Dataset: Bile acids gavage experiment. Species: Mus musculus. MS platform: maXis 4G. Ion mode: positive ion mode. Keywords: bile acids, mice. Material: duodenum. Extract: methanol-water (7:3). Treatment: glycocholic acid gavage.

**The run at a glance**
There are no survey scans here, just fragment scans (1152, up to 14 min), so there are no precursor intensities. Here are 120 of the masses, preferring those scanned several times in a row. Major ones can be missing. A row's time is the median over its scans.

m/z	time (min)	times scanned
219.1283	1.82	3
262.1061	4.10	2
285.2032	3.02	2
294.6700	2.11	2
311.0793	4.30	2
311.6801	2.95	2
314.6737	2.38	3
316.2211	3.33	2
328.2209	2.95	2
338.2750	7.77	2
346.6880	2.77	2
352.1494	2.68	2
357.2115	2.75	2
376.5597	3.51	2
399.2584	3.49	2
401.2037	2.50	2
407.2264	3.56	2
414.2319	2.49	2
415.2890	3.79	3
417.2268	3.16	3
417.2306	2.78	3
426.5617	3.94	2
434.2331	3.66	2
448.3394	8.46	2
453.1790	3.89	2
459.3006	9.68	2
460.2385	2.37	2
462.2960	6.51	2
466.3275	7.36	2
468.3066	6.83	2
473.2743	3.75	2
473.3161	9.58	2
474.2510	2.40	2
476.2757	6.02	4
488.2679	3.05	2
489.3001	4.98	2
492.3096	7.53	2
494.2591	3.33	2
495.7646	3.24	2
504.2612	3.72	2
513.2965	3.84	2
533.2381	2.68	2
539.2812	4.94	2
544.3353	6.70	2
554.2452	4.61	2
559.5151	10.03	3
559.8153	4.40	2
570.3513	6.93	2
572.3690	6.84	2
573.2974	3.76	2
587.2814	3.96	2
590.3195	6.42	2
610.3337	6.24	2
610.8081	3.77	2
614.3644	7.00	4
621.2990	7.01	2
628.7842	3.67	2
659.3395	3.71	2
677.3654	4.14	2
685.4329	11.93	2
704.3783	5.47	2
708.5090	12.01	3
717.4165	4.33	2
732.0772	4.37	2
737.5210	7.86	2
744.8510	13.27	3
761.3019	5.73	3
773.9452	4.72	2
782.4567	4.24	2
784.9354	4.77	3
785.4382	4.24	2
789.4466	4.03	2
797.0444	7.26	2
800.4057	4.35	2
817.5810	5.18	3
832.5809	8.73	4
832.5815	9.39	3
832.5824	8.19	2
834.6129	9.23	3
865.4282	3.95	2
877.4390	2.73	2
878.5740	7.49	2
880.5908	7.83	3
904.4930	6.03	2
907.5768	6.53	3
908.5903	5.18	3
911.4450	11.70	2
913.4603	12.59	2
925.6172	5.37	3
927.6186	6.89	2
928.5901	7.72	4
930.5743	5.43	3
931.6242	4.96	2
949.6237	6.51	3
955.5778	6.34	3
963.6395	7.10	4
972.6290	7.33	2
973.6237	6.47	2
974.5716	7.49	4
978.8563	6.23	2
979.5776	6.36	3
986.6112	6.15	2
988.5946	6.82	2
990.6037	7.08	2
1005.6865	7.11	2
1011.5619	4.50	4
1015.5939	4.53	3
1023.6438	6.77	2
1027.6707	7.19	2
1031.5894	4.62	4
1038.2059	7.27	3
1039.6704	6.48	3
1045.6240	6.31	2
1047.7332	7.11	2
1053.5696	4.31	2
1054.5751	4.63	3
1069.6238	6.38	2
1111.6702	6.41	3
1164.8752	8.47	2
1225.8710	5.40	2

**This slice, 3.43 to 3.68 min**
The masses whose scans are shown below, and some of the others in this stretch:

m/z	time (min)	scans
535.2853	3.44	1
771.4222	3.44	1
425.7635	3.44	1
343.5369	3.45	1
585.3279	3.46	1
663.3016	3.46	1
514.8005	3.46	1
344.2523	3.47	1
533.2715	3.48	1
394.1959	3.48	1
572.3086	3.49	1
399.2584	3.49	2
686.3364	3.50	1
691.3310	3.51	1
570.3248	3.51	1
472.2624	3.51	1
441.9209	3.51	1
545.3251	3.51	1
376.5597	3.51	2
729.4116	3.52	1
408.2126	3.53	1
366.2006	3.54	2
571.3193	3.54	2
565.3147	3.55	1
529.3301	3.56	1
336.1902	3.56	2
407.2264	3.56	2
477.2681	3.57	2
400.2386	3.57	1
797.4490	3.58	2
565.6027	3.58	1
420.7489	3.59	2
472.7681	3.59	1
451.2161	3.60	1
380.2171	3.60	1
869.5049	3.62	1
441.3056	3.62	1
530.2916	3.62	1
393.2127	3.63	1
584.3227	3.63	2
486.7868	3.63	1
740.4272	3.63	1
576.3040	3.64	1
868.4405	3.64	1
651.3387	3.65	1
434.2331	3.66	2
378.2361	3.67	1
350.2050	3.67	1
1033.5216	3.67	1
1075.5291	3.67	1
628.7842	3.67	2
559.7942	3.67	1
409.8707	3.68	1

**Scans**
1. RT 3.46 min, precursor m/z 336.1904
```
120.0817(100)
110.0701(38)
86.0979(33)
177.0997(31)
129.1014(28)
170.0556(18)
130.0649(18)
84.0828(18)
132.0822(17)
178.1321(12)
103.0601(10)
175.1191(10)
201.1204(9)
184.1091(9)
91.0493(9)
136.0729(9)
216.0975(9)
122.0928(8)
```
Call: C17H26N3O4+; most likely C17H25N3O4 as [M+H]+. No structure assigned.

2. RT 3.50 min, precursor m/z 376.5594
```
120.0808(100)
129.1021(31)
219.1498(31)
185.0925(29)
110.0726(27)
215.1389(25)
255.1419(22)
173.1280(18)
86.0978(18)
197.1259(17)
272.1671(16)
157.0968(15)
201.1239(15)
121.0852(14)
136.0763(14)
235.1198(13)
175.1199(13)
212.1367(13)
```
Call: Fragments with one fitting formula: 173.1280 C8H17N2O2+, 157.0968 C7H13N2O2+, 129.1021 C6H13N2O+, 120.0808 C8H10N+.

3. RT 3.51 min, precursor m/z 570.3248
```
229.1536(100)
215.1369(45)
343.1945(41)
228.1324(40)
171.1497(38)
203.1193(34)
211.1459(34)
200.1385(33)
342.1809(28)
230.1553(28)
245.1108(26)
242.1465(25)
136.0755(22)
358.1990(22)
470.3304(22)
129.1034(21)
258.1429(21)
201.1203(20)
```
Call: Fragments with one fitting formula: 171.1497 C9H19N2O+, 136.0755 C8H10NO+.

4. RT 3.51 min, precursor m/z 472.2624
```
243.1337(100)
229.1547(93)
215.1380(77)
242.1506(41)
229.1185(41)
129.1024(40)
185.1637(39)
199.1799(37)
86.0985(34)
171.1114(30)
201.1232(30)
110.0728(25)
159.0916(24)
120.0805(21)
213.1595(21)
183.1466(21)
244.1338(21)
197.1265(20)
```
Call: Fragments with one fitting formula: 159.0916 C10H11N2+, 129.1024 C6H13N2O+, 120.0805 C8H10N+.

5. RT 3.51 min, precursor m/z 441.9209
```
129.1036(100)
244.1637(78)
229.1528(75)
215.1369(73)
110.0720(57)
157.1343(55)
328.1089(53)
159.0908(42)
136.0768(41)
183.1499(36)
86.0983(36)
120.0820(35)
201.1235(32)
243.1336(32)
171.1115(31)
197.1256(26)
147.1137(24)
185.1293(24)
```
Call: Unassigned.

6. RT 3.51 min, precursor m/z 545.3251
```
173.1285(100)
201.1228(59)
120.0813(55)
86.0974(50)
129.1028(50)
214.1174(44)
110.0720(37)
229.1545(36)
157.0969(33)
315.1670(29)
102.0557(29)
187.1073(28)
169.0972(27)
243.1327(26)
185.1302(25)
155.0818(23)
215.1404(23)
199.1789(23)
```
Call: Fragments with one fitting formula: 173.1285 C8H17N2O2+, 169.0972 C8H13N2O2+, 157.0969 C7H13N2O2+, 155.0818 C7H11N2O2+.

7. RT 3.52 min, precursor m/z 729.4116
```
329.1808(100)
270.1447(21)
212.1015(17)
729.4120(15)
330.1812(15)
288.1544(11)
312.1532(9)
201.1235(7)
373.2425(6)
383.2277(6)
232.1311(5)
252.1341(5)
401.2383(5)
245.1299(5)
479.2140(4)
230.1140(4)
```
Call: C32H57N8O11+; most likely C32H56N8O11 as [M+H]+. No structure assigned. Confidence 0.89. Likely class: Polypeptides.
Peak assignments:
201.1235 = C9H17N2O3+
212.1015 = C7H12N6O2+•
232.1311 = C10H14N7+
252.1341 = C12H18N3O3+
270.1447 = C12H20N3O4+
288.1544 = C12H22N3O5+
479.2140 = C22H31N4O8+
729.4120 = C32H57N8O11+ (precursor)

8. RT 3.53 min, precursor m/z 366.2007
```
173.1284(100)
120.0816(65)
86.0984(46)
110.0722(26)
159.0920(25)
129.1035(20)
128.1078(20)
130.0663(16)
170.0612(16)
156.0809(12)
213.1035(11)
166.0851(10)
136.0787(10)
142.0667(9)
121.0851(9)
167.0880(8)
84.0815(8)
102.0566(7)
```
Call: Tentatively Leu-Phe-Ser, CC(C)CC(N)C(=O)NC(Cc1ccccc1)C(=O)NC(CO)C(=O)O or a related isomer (C18H27N3O5, [M+H]+). Confidence 0.51.
Peak assignments:
84.0815 = C5H10N+
120.0816 = C8H10N+
128.1078 = C7H14NO+
156.0809 = C11H10N+
159.0920 = C10H11N2+
173.1284 = C8H17N2O2+

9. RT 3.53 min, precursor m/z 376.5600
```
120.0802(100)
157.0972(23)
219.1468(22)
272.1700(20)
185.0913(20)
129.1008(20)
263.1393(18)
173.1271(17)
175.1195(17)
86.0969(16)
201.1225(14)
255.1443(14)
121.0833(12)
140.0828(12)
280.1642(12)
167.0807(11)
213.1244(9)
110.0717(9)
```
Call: Fragments with one fitting formula: 157.0972 C7H13N2O2+, 120.0802 C8H10N+, 86.0969 C5H12N+.

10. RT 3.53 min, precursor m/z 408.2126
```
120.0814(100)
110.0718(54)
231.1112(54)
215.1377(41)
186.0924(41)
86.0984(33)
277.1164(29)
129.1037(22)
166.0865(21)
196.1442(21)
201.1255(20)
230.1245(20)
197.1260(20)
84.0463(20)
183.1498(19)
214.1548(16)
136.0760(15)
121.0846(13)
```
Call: Ion formula C20H30N3O6+; adduct and structure open. This scan alone may not settle the call.

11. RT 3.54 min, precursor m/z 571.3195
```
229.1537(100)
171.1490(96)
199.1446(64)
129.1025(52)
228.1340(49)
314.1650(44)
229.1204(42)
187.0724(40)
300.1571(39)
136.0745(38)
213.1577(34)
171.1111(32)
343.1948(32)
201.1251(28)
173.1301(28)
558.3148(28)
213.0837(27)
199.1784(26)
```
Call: Fragments with one fitting formula: 171.1490 C9H19N2O+, 129.1025 C6H13N2O+.

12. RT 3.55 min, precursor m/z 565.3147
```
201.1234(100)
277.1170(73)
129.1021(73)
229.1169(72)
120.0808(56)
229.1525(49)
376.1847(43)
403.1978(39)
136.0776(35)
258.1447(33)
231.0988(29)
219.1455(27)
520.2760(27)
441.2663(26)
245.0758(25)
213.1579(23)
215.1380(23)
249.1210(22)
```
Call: Fragments with one fitting formula: 129.1021 C6H13N2O+, 120.0808 C8H10N+.

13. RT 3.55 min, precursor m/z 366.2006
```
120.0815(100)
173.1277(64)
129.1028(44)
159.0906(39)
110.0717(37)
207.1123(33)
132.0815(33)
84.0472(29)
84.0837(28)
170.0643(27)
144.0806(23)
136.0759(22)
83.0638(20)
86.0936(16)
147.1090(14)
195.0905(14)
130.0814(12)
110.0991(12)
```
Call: Tentatively Leu-Phe-Ser, CC(C)CC(N)C(=O)NC(Cc1ccccc1)C(=O)NC(CO)C(=O)O or a related isomer (C18H27N3O5, [M+H]+). Confidence 0.51.
Peak assignments:
110.0717 = C5H8N3+
120.0815 = C8H10N+
129.1028 = C6H13N2O+
132.0815 = C9H10N+
136.0759 = C8H10NO+
144.0806 = C10H10N+
159.0906 = C10H11N2+
173.1277 = C8H17N2O2+
195.0905 = C13H11N2+
207.1123 = C11H15N2O2+

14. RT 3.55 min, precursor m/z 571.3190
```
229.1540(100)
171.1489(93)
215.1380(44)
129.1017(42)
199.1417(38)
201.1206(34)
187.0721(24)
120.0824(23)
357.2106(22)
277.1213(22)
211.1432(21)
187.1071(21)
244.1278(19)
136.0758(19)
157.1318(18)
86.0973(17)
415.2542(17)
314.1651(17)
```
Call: Fragments with one fitting formula: 171.1489 C9H19N2O+, 136.0758 C8H10NO+.

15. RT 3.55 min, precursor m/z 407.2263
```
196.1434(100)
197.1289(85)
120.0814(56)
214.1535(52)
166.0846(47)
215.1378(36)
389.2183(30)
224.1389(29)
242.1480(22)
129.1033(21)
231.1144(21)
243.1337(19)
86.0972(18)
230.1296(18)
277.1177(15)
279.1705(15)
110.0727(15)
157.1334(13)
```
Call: Tentative composition C20H31N4O5+. This scan alone may not settle the call. Confidence 0.77.
Possible structures for C20H30N4O5 [M+H]+ (probability):
Leu-Gln-Phe, CC(C)CC(N)C(=O)NC(CCC(N)=O)C(=O)NC(Cc1ccccc1)C(=O)O (0.05)
Gln-Ile-Phe, CCC(C)C(NC(=O)C(N)CCC(N)=O)C(=O)NC(Cc1ccccc1)C(=O)O (0.04)
Leu-Phe-Gln, CC(C)CC(N)C(=O)NC(Cc1ccccc1)C(=O)NC(CCC(N)=O)C(=O)O (0.03)
Gln-Leu-Phe, CC(C)CC(NC(=O)C(N)CCC(N)=O)C(=O)NC(Cc1ccccc1)C(=O)O (0.03)
something else (0.85)
Peak assignments:
86.0972 = C5H12N+
120.0814 = C8H10N+
157.1334 = C8H17N2O+
166.0846 = C7H10N4O+•
196.1434 = C10H18N3O+
197.1289 = C10H17N2O2+
215.1378 = C10H19N2O3+
224.1389 = C11H18N3O2+
230.1296 = C15H18O2+•
243.1337 = C11H19N2O4+
277.1177 = C14H17N2O4+
279.1705 = C15H23N2O3+
389.2183 = C20H29N4O4+ (H2O lost)

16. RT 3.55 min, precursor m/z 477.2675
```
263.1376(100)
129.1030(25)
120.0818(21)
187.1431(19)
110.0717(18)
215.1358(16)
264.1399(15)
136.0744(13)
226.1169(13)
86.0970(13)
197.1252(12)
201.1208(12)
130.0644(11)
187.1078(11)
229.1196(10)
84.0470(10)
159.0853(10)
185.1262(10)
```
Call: Tentative composition C24H37N4O6+. This scan alone may not settle the call.

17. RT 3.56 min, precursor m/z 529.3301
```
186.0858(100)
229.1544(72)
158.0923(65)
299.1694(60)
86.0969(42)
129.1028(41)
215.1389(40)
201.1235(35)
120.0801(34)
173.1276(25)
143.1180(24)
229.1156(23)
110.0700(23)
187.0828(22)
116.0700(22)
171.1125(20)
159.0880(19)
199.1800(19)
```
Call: Tentative composition C24H45N6O7+. This spectrum alone may not be enough to confirm it. Confidence 0.60.
Peak assignments:
86.0969 = C5H12N+
116.0700 = C5H10NO2+
120.0801 = C8H10N+
129.1028 = C6H13N2O+
143.1180 = C7H15N2O+
158.0923 = C6H12N3O2+
159.0880 = C5H11N4O2+
171.1125 = C8H15N2O2+
173.1276 = C8H17N2O2+
187.0828 = C6H11N4O3+
199.1800 = C11H23N2O+
201.1235 = C9H17N2O3+
215.1389 = C10H19N2O3+
229.1544 = C11H21N2O3+

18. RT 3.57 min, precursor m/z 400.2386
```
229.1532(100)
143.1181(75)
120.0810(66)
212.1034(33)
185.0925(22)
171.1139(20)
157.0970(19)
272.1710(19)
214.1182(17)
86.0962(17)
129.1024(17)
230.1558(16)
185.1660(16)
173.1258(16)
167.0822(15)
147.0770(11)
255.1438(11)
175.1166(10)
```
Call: Fragments with one fitting formula: 157.0970 C7H13N2O2+, 143.1181 C7H15N2O+, 129.1024 C6H13N2O+, 120.0810 C8H10N+, 86.0962 C5H12N+.

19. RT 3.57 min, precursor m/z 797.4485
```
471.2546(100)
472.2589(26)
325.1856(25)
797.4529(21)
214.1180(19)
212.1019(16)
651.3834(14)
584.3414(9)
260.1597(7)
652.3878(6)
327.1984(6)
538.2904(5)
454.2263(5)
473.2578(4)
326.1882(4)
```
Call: C35H61N10O11+; most likely C35H60N10O11 as [M+H]+. No structure assigned. Confidence 0.71.
Peak assignments:
212.1019 = C9H14N3O3+
214.1180 = C9H16N3O3+
260.1597 = C11H22N3O4+
797.4529 = C35H61N10O11+ (precursor)

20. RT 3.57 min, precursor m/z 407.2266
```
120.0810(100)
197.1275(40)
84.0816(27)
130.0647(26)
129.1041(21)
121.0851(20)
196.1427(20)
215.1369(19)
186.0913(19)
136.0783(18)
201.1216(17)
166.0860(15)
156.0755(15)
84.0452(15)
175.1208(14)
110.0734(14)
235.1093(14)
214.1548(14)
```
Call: Tentative composition C20H31N4O5+. Confidence 0.54.
Peak assignments:
84.0452 = C4H6NO+
84.0816 = C5H10N+
120.0810 = C8H10N+
130.0647 = C9H8N+
166.0860 = C9H12NO2+
186.0913 = C12H12NO+
197.1275 = C10H17N2O2+
214.1548 = C10H20N3O2+

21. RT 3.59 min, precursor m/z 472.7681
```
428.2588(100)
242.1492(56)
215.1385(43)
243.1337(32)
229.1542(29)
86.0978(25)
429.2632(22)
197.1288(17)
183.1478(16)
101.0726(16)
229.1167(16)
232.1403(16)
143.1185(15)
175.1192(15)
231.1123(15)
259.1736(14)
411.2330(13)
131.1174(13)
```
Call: Fragments with one fitting formula: 131.1174 C6H15N2O+.

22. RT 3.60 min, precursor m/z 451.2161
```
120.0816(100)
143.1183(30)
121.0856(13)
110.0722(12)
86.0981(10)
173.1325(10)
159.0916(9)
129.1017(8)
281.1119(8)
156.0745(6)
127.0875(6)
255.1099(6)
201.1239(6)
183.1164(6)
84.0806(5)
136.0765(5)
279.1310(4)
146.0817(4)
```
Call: C21H31N4O7+; most likely C21H30N4O7 as [M+H]+. No structure assigned. Confidence 0.77.
Peak assignments:
84.0806 = C5H10N+
120.0816 = C8H10N+
129.1017 = C6H13N2O+
136.0765 = C8H10NO+
143.1183 = C7H15N2O+
146.0817 = C6H12NO3+
159.0916 = C10H11N2+
173.1325 = C13H17+
183.1164 = C14H15+
201.1239 = C9H17N2O3+
281.1119 = C13H17N2O5+

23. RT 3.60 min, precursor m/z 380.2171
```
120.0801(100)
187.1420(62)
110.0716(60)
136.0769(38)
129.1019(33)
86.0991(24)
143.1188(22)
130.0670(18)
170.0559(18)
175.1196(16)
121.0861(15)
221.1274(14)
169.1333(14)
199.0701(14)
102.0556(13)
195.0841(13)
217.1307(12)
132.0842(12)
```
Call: Tentative composition C19H30N3O5+. Confidence 0.60.
Possible structures for C19H29N3O5 [M+H]+ (probability):
Thr-Leu-Phe, CC(C)CC(NC(=O)C(N)C(C)O)C(=O)NC(Cc1ccccc1)C(=O)O (0.15)
Leu-Thr-Phe, CC(C)CC(N)C(=O)NC(C(=O)NC(Cc1ccccc1)C(=O)O)C(C)O (0.07)
Leu-Phe-Thr, CC(C)CC(N)C(=O)NC(Cc1ccccc1)C(=O)NC(C(=O)O)C(C)O (0.03)
something else (0.75)
Peak assignments:
102.0556 = C4H8NO2+
110.0716 = C5H8N3+
120.0801 = C8H10N+
129.1019 = C6H13N2O+
169.1333 = C9H17N2O+
170.0559 = C6H8N3O3+
221.1274 = C12H17N2O2+

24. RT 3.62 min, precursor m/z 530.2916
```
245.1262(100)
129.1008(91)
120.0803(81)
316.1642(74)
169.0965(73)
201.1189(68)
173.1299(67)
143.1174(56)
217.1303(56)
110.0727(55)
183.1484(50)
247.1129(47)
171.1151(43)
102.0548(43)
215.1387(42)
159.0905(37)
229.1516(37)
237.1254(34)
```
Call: Tentative composition C22H40N7O8+. This spectrum alone may not be enough to confirm it. Confidence 0.70.
Peak assignments:
102.0548 = C4H8NO2+
120.0803 = C8H10N+
143.1174 = C7H15N2O+
159.0905 = C10H11N2+
169.0965 = C8H13N2O2+
183.1484 = C10H19N2O+
215.1387 = C10H19N2O3+
237.1254 = C15H15N3+•

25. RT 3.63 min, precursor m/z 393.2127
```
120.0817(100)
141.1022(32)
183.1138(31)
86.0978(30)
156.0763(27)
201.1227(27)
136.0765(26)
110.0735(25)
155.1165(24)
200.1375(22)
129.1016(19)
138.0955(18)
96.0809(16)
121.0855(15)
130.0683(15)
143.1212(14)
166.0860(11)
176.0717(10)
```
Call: Tentative composition C19H29N4O5+. This scan alone may not settle the call.

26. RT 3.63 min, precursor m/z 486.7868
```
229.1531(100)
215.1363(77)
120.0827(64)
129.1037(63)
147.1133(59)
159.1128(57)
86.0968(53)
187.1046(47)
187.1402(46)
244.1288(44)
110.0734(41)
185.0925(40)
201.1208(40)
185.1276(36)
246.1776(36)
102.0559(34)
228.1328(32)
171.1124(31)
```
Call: Fragments with one fitting formula: 171.1124 C8H15N2O2+, 159.1128 C7H15N2O2+, 86.0968 C5H12N+.

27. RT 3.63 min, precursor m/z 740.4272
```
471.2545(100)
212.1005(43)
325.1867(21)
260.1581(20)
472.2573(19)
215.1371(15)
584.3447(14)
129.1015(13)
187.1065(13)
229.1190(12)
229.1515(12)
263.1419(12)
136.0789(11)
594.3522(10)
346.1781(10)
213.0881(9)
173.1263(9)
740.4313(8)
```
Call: C33H58N9O10+; most likely C33H57N9O10 as [M+H]+. No structure assigned. This scan alone may not settle the call. Confidence 0.80.
Peak assignments:
129.1015 = C6H13N2O+
213.0881 = C10H9N6+
263.1419 = C19H19O+
471.2545 = C20H35N6O7+
584.3447 = C31H46N5O6+
740.4313 = C33H58N9O10+ (precursor)

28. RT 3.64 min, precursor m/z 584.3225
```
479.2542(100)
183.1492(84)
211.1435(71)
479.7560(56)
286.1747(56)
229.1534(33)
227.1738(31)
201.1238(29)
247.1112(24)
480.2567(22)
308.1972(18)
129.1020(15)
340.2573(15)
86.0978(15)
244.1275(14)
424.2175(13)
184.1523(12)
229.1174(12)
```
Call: Fragments with one fitting formula: 129.1020 C6H13N2O+.

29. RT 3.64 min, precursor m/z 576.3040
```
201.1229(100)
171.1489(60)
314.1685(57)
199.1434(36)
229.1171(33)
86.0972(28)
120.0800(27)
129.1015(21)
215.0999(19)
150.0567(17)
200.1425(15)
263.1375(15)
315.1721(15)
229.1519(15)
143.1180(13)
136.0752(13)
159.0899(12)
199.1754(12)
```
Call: C25H46N5O8S+; most likely C25H45N5O8S as [M+H]+. No structure assigned. Confidence 0.91. Likely class: Carboxylic acids and derivatives. This scan alone may not settle the call.
Possible structures for C25H45N5O8S [M+H]+ (probability):
CSCCC(NC(=O)C(CC(C)C)NC(=O)C(CC(=O)O)NC(=O)C(NC(=O)C(N)C(C)C)C(C)C)C(=O)O (in silico) (0.08)
CCC(C)C(NC(=O)C(CC(=O)O)NC(=O)C(NC(=O)C(N)C(C)C)C(C)C)C(=O)NC(CCSC)C(=O)O (in silico) (0.05)
something else (0.87)
Peak assignments:
86.0972 = C5H12N+
120.0800 = C8H10N+
129.1015 = C6H13N2O+
136.0752 = C8H10NO+
143.1180 = C7H15N2O+
171.1489 = C9H19N2O+
199.1434 = C10H19N2O2+
200.1425 = C14H18N+
201.1229 = C9H17N2O3+
229.1171 = C10H17N2O4+
263.1375 = C12H17N5O2+•
314.1685 = C18H24N3S+

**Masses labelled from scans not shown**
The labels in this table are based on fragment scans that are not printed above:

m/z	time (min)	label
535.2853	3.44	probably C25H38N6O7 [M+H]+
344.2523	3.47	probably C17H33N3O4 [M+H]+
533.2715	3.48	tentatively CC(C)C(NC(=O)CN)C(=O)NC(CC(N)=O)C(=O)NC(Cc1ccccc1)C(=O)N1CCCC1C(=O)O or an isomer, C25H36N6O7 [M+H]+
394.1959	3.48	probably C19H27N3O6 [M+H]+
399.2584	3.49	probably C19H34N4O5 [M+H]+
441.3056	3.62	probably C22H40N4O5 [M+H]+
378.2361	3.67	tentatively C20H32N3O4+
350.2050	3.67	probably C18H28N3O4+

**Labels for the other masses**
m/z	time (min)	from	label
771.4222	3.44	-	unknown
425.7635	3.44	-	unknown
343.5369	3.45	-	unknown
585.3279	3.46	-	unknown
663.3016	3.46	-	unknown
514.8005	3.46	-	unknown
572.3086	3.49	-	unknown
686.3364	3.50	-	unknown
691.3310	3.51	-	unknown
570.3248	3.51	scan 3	unknown
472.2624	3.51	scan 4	unknown
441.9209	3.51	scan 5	unknown
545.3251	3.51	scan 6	unknown
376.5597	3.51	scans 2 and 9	unknown
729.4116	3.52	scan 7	probably C32H56N8O11 [M+H]+
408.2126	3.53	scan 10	probably C20H30N3O6+
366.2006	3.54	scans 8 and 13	tentatively Leu-Phe-Ser or an isomer, C18H27N3O5 [M+H]+
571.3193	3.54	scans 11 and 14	unknown
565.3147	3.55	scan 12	unknown
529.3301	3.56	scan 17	tentatively C24H45N6O7+
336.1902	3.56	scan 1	probably C17H25N3O4 [M+H]+
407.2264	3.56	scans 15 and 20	tentatively C20H31N4O5+
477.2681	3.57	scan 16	tentatively C24H37N4O6+
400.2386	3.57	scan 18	unknown
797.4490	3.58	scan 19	probably C35H60N10O11 [M+H]+
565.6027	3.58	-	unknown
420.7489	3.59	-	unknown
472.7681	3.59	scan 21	unknown
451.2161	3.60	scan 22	probably C21H30N4O7 [M+H]+
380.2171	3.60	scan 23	tentatively C19H30N3O5+
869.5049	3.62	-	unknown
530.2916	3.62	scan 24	tentatively C22H40N7O8+
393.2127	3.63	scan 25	tentatively C19H29N4O5+
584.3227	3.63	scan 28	unknown
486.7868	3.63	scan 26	unknown
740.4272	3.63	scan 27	probably C33H57N9O10 [M+H]+
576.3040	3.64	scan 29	probably C25H45N5O8S [M+H]+
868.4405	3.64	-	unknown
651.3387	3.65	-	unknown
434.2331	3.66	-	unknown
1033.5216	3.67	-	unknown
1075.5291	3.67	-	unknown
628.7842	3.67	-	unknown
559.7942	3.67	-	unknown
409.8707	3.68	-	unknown